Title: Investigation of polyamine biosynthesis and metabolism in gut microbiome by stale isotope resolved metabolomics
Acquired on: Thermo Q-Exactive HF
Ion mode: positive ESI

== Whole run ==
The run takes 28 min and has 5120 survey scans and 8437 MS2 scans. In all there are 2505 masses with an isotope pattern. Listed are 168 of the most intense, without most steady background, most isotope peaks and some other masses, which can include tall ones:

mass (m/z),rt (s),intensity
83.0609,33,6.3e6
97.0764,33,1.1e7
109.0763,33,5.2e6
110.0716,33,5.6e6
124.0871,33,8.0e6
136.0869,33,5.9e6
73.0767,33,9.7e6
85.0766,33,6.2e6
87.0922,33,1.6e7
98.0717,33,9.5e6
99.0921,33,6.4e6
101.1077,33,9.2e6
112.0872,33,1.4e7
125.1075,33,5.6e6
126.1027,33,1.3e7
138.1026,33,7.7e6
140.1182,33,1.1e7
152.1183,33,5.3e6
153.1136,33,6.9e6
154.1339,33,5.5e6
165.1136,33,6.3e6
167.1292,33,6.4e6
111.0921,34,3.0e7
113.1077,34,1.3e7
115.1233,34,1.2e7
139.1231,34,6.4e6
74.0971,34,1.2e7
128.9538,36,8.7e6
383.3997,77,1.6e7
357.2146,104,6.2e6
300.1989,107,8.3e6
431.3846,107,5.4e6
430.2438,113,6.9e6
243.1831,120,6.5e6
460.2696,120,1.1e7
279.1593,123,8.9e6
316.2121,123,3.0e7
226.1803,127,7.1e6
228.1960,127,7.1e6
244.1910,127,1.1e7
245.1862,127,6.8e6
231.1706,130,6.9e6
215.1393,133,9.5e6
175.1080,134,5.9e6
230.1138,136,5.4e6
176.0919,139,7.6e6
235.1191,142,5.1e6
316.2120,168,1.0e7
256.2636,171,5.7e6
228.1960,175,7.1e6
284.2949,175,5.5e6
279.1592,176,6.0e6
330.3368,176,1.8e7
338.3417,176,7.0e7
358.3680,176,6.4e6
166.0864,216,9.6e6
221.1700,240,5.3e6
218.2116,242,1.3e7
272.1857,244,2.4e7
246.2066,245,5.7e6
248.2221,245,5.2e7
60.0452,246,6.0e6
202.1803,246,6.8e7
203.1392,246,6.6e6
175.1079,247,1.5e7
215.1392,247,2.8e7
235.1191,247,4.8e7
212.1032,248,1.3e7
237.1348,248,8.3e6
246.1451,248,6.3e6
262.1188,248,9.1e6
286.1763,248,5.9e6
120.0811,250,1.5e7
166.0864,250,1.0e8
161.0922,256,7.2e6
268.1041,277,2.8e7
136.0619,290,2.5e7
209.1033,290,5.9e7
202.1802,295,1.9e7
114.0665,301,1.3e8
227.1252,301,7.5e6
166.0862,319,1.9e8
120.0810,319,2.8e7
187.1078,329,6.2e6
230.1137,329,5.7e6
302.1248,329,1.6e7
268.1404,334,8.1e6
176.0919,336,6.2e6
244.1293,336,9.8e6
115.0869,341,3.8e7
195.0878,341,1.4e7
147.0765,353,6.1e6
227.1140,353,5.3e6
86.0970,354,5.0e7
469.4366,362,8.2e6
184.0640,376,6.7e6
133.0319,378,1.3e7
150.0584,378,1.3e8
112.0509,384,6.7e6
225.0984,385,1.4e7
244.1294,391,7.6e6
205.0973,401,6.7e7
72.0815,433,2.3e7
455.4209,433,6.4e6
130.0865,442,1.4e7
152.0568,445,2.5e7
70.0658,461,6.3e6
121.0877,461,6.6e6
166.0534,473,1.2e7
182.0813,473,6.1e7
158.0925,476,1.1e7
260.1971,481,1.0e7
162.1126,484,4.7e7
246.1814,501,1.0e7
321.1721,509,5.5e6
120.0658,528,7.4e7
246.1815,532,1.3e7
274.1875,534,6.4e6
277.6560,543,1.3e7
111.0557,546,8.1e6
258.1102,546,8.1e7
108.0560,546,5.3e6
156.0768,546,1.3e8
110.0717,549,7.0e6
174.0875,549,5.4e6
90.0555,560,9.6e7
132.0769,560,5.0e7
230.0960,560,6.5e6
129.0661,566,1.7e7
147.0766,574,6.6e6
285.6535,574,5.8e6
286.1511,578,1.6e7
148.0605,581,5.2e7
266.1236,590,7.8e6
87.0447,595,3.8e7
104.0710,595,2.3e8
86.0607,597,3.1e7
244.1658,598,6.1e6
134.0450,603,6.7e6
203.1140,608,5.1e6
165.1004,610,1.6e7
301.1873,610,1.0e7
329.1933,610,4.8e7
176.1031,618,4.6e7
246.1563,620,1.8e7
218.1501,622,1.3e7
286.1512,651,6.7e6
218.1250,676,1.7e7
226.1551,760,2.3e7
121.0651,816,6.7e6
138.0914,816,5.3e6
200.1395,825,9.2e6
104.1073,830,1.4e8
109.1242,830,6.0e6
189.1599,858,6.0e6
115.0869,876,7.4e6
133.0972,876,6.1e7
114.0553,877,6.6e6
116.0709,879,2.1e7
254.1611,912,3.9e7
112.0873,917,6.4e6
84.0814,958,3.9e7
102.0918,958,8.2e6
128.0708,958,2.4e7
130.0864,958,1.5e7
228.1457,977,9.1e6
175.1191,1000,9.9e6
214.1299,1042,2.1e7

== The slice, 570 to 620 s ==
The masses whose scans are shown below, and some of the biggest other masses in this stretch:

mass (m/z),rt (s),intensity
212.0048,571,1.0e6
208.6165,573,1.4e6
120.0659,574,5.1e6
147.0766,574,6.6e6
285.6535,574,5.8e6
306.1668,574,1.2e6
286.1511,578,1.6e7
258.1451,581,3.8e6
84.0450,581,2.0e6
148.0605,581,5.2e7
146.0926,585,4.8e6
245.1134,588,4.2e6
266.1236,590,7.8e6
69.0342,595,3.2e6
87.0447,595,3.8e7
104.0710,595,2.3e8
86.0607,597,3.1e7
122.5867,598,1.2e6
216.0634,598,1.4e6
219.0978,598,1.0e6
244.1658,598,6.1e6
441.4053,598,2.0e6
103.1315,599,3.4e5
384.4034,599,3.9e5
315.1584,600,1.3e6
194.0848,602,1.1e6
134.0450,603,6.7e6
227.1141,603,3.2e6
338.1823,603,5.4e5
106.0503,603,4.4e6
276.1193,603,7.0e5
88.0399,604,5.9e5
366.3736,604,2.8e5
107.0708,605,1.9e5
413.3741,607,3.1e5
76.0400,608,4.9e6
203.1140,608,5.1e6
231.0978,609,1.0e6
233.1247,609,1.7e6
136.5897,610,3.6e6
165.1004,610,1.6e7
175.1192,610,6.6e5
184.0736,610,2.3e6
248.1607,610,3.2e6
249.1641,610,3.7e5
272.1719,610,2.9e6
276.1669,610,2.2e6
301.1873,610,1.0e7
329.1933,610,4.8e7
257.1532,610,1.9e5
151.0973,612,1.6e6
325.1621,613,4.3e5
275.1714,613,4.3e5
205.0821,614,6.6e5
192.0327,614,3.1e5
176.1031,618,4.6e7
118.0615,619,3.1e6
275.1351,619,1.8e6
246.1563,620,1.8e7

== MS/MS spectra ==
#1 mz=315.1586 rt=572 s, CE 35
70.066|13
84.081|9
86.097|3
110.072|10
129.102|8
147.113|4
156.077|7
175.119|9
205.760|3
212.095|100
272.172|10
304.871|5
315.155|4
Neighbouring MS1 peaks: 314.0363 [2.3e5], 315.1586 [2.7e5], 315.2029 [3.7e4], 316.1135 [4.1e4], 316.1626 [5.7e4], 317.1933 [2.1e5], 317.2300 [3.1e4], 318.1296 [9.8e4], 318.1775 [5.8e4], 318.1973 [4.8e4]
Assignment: By mass alone: 156.077 C6H10N3O2+, 129.102 C6H13N2O+, 110.072 C5H8N3+, 84.081 C5H10N+, 70.066 C4H8N+. No formula scored well. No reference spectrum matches.

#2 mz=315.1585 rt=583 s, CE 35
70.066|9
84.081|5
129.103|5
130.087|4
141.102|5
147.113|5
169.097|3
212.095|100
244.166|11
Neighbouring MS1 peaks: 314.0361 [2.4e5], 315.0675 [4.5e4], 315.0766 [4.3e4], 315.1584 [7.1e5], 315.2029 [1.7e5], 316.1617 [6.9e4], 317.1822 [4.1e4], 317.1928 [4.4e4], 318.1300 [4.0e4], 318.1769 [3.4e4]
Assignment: By mass alone: 129.103 C6H13N2O+, 84.081 C5H10N+, 70.066 C4H8N+. No formula scored well. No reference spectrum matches.

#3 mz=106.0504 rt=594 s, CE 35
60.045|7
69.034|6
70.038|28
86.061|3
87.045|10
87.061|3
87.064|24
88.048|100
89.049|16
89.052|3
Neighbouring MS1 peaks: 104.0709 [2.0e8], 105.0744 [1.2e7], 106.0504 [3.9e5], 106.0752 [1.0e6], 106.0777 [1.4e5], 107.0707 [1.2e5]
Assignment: No formula scored well. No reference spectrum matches. The spectrum may be mixed.

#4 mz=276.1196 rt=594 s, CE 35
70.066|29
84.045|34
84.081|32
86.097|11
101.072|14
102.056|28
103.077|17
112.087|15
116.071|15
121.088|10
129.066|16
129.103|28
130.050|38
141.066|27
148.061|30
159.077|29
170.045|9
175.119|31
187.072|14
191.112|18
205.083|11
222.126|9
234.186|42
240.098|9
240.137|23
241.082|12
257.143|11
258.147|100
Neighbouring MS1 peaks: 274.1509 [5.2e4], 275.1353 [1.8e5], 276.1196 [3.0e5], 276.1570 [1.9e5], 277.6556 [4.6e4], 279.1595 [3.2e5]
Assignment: Ion C10H18N3O6+, likely [M+H]+ of C10H17N3O6; structure open. A better scan would help confirm this. Confidence 0.89.
Peaks:
240.098 C10H14N3O4+ (loss of 2 H2O)
205.083 C7H13N2O5+ (loss of C3H5NO)
187.072 C7H11N2O4+ (loss of C3H7NO2)
170.045 C7H8NO4+
159.077 C6H11N2O3+
148.061 C5H10NO4+
141.066 C6H9N2O2+
130.050 C5H8NO3+
129.103 C6H13N2O+
129.066 C5H9N2O2+
116.071 C5H10NO2+
112.087 C5H10N3+
102.056 C4H8NO2+
101.072 C4H9N2O+
86.097 C5H12N+
84.081 C5H10N+
84.045 C4H6NO+
70.066 C4H8N+

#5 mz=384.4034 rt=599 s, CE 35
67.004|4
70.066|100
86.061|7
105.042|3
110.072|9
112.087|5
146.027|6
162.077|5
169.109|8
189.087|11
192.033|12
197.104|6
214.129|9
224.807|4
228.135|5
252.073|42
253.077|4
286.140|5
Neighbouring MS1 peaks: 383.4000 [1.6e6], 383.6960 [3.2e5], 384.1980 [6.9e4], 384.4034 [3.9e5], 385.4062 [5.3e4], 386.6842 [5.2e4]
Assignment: By mass alone: 169.109 C7H13N4O+, 162.077 C6H12NO4+, 110.072 C5H8N3+, 86.061 C4H8NO+, 70.066 C4H8N+. Often a marker: 70.066 (proline immonium); isomers are possible. No formula scored well. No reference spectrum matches.

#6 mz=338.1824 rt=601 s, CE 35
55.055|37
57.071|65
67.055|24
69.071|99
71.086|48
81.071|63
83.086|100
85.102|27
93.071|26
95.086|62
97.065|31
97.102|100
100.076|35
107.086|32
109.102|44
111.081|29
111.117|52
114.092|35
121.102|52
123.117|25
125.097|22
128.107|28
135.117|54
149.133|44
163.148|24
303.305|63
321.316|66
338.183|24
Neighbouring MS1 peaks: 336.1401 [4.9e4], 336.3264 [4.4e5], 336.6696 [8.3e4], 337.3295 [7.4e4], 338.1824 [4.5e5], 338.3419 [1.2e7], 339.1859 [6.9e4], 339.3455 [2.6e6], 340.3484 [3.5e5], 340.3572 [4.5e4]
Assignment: By mass alone: 163.148 C12H19+, 149.133 C11H17+, 135.117 C10H15+, 128.107 C7H14NO+, 125.097 C8H13O+, 123.117 C9H15+, 121.102 C9H13+, 114.092 C6H12NO+, 111.117 C8H15+, 111.081 C7H11O+, 109.102 C8H13+, 107.086 C8H11+, 100.076 C5H10NO+, 97.102 C7H13+, 97.065 C6H9O+, 95.086 C7H11+, 93.071 C7H9+, 85.102 C6H13+, 83.086 C6H11+, 81.071 C6H9+, 71.086 C5H11+, 69.071 C5H9+, 67.055 C5H7+. No formula scored well. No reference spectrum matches. The spectrum may be mixed.

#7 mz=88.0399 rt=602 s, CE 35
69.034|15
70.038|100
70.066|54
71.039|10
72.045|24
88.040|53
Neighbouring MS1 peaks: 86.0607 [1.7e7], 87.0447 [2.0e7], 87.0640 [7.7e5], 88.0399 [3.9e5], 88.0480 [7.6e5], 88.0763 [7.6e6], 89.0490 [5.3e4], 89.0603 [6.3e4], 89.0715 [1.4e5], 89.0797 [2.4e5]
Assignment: By mass alone: 72.045 C3H6NO+. No formula scored well. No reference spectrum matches. The spectrum may be mixed.

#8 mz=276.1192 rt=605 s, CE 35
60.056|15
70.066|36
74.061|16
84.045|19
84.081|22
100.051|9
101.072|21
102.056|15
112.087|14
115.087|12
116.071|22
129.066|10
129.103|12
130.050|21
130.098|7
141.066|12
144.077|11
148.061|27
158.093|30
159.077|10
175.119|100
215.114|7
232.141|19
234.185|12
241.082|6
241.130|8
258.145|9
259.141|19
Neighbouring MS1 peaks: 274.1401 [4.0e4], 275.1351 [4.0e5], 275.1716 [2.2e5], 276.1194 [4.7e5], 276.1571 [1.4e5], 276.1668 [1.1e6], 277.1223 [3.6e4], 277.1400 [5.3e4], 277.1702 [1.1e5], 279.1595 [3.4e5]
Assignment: Ion C10H18N3O6+, likely [M+H]+ of C10H17N3O6; structure open. A better scan would help confirm this. Confidence 0.91. The spectrum may be mixed.
Peaks:
241.082 C10H13N2O5+ (loss of H2O + NH3)
159.077 C6H11N2O3+
158.093 C6H12N3O2+
148.061 C5H10NO4+
144.077 C5H10N3O2+
141.066 C6H9N2O2+
130.098 C5H12N3O+
130.050 C5H8NO3+
129.103 C6H13N2O+
129.066 C5H9N2O2+
116.071 C5H10NO2+
115.087 C5H11N2O+
112.087 C5H10N3+
102.056 C4H8NO2+
101.072 C4H9N2O+
100.051 C3H6N3O+
84.081 C5H10N+
84.045 C4H6NO+
74.061 C3H8NO+
70.066 C4H8N+

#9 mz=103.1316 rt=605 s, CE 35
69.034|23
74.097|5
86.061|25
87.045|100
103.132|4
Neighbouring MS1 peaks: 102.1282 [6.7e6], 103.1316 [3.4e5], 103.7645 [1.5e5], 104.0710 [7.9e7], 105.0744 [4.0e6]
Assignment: No formula scored well. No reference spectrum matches.

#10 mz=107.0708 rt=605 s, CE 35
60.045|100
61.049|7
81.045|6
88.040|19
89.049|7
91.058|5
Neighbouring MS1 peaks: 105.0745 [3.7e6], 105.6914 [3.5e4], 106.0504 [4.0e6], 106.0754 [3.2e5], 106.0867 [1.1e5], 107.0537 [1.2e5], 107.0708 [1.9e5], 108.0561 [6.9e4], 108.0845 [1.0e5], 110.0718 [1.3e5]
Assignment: No formula scored well. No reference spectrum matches.

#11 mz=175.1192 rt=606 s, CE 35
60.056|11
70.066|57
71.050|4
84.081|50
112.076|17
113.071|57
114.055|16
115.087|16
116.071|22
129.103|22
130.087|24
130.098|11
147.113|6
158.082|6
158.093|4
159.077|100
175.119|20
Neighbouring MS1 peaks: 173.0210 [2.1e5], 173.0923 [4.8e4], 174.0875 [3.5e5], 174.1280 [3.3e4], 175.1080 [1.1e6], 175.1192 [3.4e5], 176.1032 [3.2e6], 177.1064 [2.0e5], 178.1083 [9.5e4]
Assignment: Ion C6H15N4O2+, likely [M+H]+ of C6H14N4O2; structure open. Confidence 0.90. The spectrum may be mixed.
Peaks:
175.119 precursor
130.098 C5H12N3O+ (loss of CH3NO)
116.071 C5H10NO2+ (loss of CH5N3)
115.087 C5H11N2O+ (loss of CH4N2O)
114.055 C5H8NO2+ (loss of CH7N3)
113.071 C5H9N2O+ (loss of CH6N2O)
84.081 C5H10N+ (loss of CH5N3O2)
70.066 C4H8N+
Candidates for C6H14N4O2 [M+H]+, with the chance of each:
Arginine, NC(N)=NCCCC(N)C(=O)O, p=42%
other, p=58%

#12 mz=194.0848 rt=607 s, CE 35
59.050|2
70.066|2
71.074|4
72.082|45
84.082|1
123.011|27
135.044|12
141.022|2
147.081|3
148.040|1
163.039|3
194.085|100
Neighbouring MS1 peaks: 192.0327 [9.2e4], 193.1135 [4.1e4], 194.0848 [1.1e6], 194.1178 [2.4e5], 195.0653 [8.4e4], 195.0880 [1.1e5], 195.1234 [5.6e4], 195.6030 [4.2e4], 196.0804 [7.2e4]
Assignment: Tentatively 3-[2-hydroxypropyl(methyl)amino]propane-1-sulfonic acid, CC(O)CN(C)CCCS(=O)(=O)O or a related isomer (C7H17NO4S, [M+H-H2O]+). Confidence 0.50.
Peaks:
194.085 precursor
123.011 C3H7O3S+ (loss of C4H9N)
72.082 C4H10N+
70.066 C4H8N+
59.050 C3H7O+
Candidates for C7H17NO4S [M+H-H2O]+, with the chance of each:
3-[2-hydroxypropyl(methyl)amino]propane-1-sulfonic acid, CC(O)CN(C)CCCS(=O)(=O)O, p=27%
C[N+](C)(CCO)CCCS(=O)(=O)[O-], p=3%
other, p=70%

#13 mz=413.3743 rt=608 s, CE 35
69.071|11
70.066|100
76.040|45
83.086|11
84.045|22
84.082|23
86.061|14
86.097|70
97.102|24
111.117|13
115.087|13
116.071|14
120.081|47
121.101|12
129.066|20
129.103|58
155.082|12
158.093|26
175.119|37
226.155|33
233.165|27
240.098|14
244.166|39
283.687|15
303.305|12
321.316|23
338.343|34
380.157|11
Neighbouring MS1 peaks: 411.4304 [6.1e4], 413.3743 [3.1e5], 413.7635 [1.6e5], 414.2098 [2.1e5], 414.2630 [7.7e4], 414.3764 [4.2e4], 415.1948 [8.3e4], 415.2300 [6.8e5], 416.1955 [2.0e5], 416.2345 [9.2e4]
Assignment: Neutral losses: C2H5NO2 to 338.343. Tentative formulas, best first: C24H49N2O3+ 0.73. The first would be C24H48N2O3 as [M+H]+. Under C24H49N2O3+: fragments: 338.343 C22H44NO+, 321.316 C22H41O+, 303.305 C22H39+, 155.082 C7H11N2O2+, 129.103 C6H13N2O+, 129.066 C5H9N2O2+, 121.101 C9H13+, 120.081 C8H10N+, 116.071 C5H10NO2+, 115.087 C5H11N2O+, 111.117 C8H15+, 97.102 C7H13+, 86.097 C5H12N+, 86.061 C4H8NO+, 84.082 C5H10N+, 84.045 C4H6NO+, 83.086 C6H11+, 76.040 C2H6NO2+, 70.066 C4H8N+, 69.071 C5H9+. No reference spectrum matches.

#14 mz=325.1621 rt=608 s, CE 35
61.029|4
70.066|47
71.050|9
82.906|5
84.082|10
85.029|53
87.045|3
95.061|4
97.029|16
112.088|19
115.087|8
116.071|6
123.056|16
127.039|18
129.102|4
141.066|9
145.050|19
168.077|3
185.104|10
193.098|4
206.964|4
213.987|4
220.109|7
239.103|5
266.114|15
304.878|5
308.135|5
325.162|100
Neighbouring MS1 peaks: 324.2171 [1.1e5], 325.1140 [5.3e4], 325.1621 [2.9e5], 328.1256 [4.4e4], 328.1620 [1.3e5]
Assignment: By mass alone: 168.077 C7H10N3O2+, 141.066 C6H9N2O2+, 129.102 C6H13N2O+, 127.039 C6H7O3+, 123.056 C6H7N2O+, 116.071 C5H10NO2+, 115.087 C5H11N2O+, 112.088 C5H10N3+, 97.029 C5H5O2+, 95.061 C5H7N2+, 87.045 C4H7O2+, 85.029 C4H5O2+, 84.082 C5H10N+, 71.050 C4H7O+, 70.066 C4H8N+. Often a marker: 84.082 (lysine or pipecolate immonium), 70.066 (proline immonium); isomers are possible. No formula scored well. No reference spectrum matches.

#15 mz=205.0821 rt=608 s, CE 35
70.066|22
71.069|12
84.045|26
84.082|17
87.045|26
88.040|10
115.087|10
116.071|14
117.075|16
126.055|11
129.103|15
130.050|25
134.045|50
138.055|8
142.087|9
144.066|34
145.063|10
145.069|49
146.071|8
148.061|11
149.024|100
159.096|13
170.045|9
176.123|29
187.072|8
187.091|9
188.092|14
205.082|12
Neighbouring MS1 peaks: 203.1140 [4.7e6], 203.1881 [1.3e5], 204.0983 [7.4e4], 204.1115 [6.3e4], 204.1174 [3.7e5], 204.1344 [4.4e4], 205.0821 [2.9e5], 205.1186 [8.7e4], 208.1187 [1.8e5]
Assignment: Ion C7H13N2O5+, likely [M+H]+ of C7H12N2O5; structure open. Confidence 0.96.
Peaks:
205.082 precursor
187.072 C7H11N2O4+ (loss of H2O)
170.045 C7H8NO4+ (loss of H2O + NH3)
148.061 C5H10NO4+ (loss of C2H3NO)
144.066 C6H10NO3+ (loss of CH3NO2)
134.045 C4H8NO4+ (loss of C3H5NO)
130.050 C5H8NO3+ (loss of C2H5NO2)
126.055 C6H8NO2+ (loss of CH5NO3)
116.071 C5H10NO2+ (loss of C2H3NO3)
115.087 C5H11N2O+ (loss of C2H2O4)
88.040 C3H6NO2+
87.045 C4H7O2+
84.082 C5H10N+
84.045 C4H6NO+
70.066 C4H8N+

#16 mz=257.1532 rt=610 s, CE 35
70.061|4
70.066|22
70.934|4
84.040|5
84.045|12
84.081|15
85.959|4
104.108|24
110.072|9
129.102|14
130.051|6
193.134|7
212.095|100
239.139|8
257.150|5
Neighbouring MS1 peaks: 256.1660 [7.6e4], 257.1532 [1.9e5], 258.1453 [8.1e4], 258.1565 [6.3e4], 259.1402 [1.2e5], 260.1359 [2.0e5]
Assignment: Neutral losses: C2H7N to 212.095. By mass alone: 110.072 C5H8N3+, 104.108 C5H14NO+, 84.081 C5H10N+, 70.066 C4H8N+. Often a marker: 104.108 (choline), 70.066 (proline immonium); isomers are possible. No formula scored well. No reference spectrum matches.

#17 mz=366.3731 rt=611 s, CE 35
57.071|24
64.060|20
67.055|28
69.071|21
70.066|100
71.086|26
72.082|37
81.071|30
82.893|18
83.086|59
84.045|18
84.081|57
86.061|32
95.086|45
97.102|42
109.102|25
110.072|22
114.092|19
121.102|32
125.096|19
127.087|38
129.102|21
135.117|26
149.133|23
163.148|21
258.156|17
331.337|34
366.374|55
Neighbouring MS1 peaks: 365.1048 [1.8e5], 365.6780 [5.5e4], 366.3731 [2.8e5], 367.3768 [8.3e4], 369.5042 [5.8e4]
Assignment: Ion C24H48NO+, likely [M+H]+ of C24H47NO; structure open. Confidence 0.74.
Peaks:
366.374 precursor
331.337 C24H43+ (loss of H2O + NH3)
163.148 C12H19+
149.133 C11H17+
135.117 C10H15+
125.096 C8H13O+
121.102 C9H13+
114.092 C6H12NO+
109.102 C8H13+
97.102 C7H13+
95.086 C7H11+
86.061 C4H8NO+
84.081 C5H10N+
84.045 C4H6NO+
83.086 C6H11+
81.071 C6H9+
72.082 C4H10N+
71.086 C5H11+
70.066 C4H8N+
69.071 C5H9+
67.055 C5H7+
57.071 C4H9+

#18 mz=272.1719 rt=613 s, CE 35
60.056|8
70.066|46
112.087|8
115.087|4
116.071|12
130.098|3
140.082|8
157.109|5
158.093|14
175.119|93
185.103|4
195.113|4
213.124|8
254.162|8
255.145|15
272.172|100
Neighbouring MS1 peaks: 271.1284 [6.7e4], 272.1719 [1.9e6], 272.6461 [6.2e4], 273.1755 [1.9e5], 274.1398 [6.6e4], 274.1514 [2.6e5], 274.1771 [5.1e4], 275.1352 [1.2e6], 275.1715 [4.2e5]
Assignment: C11H21N5O3, [M+H]+: Prolylarginine or an isomer (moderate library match). N=C(N)NCCCC(NC(=O)C1CCCN1)C(=O)O.
Peaks:
272.172 precursor
255.145 C11H19N4O3+ (loss of NH3)
254.162 C11H20N5O2+ (loss of H2O)
213.124 C10H17N2O3+ (loss of CH5N3)
195.113 C10H15N2O2+ (loss of CH7N3O)
175.119 C6H15N4O2+ (loss of C5H7NO)
158.093 C6H12N3O2+
157.109 C6H13N4O+
140.082 C6H10N3O+
116.071 C5H10NO2+
115.087 C5H11N2O+
112.087 C5H10N3+
70.066 C4H8N+

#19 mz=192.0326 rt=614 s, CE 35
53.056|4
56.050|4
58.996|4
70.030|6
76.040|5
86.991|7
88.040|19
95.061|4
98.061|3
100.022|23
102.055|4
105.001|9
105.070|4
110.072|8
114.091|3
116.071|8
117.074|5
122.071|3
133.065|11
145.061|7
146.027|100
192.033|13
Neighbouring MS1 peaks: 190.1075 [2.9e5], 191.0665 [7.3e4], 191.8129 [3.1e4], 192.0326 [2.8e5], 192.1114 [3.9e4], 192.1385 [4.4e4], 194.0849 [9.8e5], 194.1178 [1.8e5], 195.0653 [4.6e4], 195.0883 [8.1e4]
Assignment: Ion formula C6H10NO4S+; adduct and structure open. Confidence 1.00.
Peaks:
192.033 precursor
146.027 C5H8NO2S+ (loss of CH2O2)
116.071 C5H10NO2+ (loss of CO2S)
105.001 C3H5O2S+ (loss of C3H5NO2)
102.055 C4H8NO2+ (loss of C2H2O2S)
100.022 C4H6NS+ (loss of C2H4O4)
88.040 C3H6NO2+
86.991 C3H3OS+
76.040 C2H6NO2+
70.030 C3H4NO+

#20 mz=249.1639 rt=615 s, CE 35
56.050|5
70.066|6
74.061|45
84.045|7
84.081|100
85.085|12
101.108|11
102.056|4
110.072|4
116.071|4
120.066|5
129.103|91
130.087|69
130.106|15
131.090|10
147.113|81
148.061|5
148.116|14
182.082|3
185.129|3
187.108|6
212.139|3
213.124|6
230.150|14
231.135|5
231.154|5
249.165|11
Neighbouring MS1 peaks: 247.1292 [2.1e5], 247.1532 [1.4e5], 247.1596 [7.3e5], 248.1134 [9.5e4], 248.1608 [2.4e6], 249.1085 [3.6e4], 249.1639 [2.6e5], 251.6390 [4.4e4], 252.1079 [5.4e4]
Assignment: Ion C10H22N3O4+, likely [M+H]+ of C10H21N3O4; structure open. Confidence 0.84. Likely class: Carboxylic acids and derivatives. What was isolated is the M+1 isotope of that ion.

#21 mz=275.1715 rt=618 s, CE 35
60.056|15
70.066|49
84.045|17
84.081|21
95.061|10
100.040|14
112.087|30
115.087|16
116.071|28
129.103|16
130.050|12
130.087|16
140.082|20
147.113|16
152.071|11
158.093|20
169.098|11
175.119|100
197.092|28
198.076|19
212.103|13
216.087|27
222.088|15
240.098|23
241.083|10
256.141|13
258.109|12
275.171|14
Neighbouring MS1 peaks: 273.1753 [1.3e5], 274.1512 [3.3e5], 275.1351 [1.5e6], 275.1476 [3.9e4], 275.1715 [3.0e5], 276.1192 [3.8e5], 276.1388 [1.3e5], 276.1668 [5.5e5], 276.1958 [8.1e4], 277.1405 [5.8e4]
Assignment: Ion formula probably C11H23N4O4+. This ion alone may not settle the call. Confidence 0.83. The spectrum may be mixed.
Peaks:
275.171 precursor
212.103 C9H14N3O3+
197.092 C9H13N2O3+
175.119 C6H15N4O2+
169.098 C8H13N2O2+
158.093 C6H12N3O2+
152.071 C8H10NO2+
147.113 C6H15N2O2+
140.082 C6H10N3O+
130.087 C6H12NO2+
130.050 C5H8NO3+
129.103 C6H13N2O+
116.071 C5H10NO2+
115.087 C5H11N2O+
112.087 C5H10N3+
100.040 C4H6NO2+
95.061 C5H7N2+
84.081 C5H10N+
84.045 C4H6NO+
70.066 C4H8N+

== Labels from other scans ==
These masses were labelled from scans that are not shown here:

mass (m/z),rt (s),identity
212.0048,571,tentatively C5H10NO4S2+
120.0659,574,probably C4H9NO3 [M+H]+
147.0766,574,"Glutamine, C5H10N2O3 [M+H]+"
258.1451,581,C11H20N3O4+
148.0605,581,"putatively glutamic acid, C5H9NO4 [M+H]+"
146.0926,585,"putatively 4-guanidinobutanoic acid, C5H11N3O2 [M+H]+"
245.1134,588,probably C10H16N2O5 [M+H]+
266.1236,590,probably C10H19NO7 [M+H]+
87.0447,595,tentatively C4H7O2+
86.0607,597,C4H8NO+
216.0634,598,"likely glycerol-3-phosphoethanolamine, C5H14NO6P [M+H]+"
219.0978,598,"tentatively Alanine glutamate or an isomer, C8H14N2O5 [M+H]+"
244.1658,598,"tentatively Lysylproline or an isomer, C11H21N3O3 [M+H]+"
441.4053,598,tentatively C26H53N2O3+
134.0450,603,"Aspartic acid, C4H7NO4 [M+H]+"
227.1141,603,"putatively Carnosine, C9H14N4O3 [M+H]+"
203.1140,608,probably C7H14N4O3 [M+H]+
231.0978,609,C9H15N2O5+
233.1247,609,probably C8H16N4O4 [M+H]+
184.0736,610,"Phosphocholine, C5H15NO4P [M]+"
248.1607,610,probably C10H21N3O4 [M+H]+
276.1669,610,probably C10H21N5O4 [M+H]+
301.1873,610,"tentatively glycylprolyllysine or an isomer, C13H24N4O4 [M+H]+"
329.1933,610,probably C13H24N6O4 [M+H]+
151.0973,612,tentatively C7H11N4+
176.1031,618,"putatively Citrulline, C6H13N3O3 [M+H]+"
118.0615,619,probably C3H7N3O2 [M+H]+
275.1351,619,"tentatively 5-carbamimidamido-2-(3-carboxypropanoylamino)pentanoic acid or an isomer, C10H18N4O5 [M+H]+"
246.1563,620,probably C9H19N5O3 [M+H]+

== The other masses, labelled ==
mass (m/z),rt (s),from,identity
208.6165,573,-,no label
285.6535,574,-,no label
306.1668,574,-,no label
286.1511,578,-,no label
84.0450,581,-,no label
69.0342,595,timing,probably [M+H-H2O]+ of the molecule that gives 87.0447 (tentatively C4H6O2)
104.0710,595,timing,probably [M+NH4]+ of the molecule that gives 87.0447 (tentatively C4H6O2)
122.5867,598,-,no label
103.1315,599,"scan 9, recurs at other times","no label (perhaps background, or a peak's tail)"
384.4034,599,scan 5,no label
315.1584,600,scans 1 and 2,no label
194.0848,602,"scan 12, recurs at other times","tentatively 3-[2-hydroxypropyl(methyl)amino]propane-1-sulfonic acid or an isomer, C7H17NO4S [M+H-H2O]+, usually a lab contaminant (perhaps background, or a peak's tail)"
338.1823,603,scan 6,no label
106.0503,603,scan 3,no label
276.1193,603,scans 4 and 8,probably C10H17N3O6 [M+H]+
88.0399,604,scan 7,no label
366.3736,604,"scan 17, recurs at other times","probably C24H47NO [M+H]+ (perhaps background, or a peak's tail)"
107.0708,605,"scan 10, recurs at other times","no label (perhaps background, or a peak's tail)"
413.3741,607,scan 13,no label
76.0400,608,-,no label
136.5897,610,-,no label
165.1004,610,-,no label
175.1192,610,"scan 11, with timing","C6H15N4O2+, probably an in-source fragment of the molecule that gives 272.1719 (tentatively Prolylarginine or an isomer)"
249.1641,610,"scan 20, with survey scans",probably an isotope peak of 248.1607
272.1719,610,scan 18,"tentatively Prolylarginine or an isomer, C11H21N5O3 [M+H]+"
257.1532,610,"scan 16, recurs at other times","no label (perhaps background, or a peak's tail)"
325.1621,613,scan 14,no label
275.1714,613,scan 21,tentatively C11H23N4O4+ (the spectrum may be mixed)
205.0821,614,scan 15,probably C7H12N2O5 [M+H]+
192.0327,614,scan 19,C6H10NO4S+

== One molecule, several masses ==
- At 595 s, 3 masses probably come from one molecule, C4H6O2: 87.0447 [M+H]+, 104.0710 [M+NH4]+ and 69.0342 [M+H-H2O]+.
- At 610 s, 2 masses probably come from one molecule, tentatively Prolylarginine or an isomer (C11H21N5O3): 272.1719 [M+H]+ and 175.1192 fragment.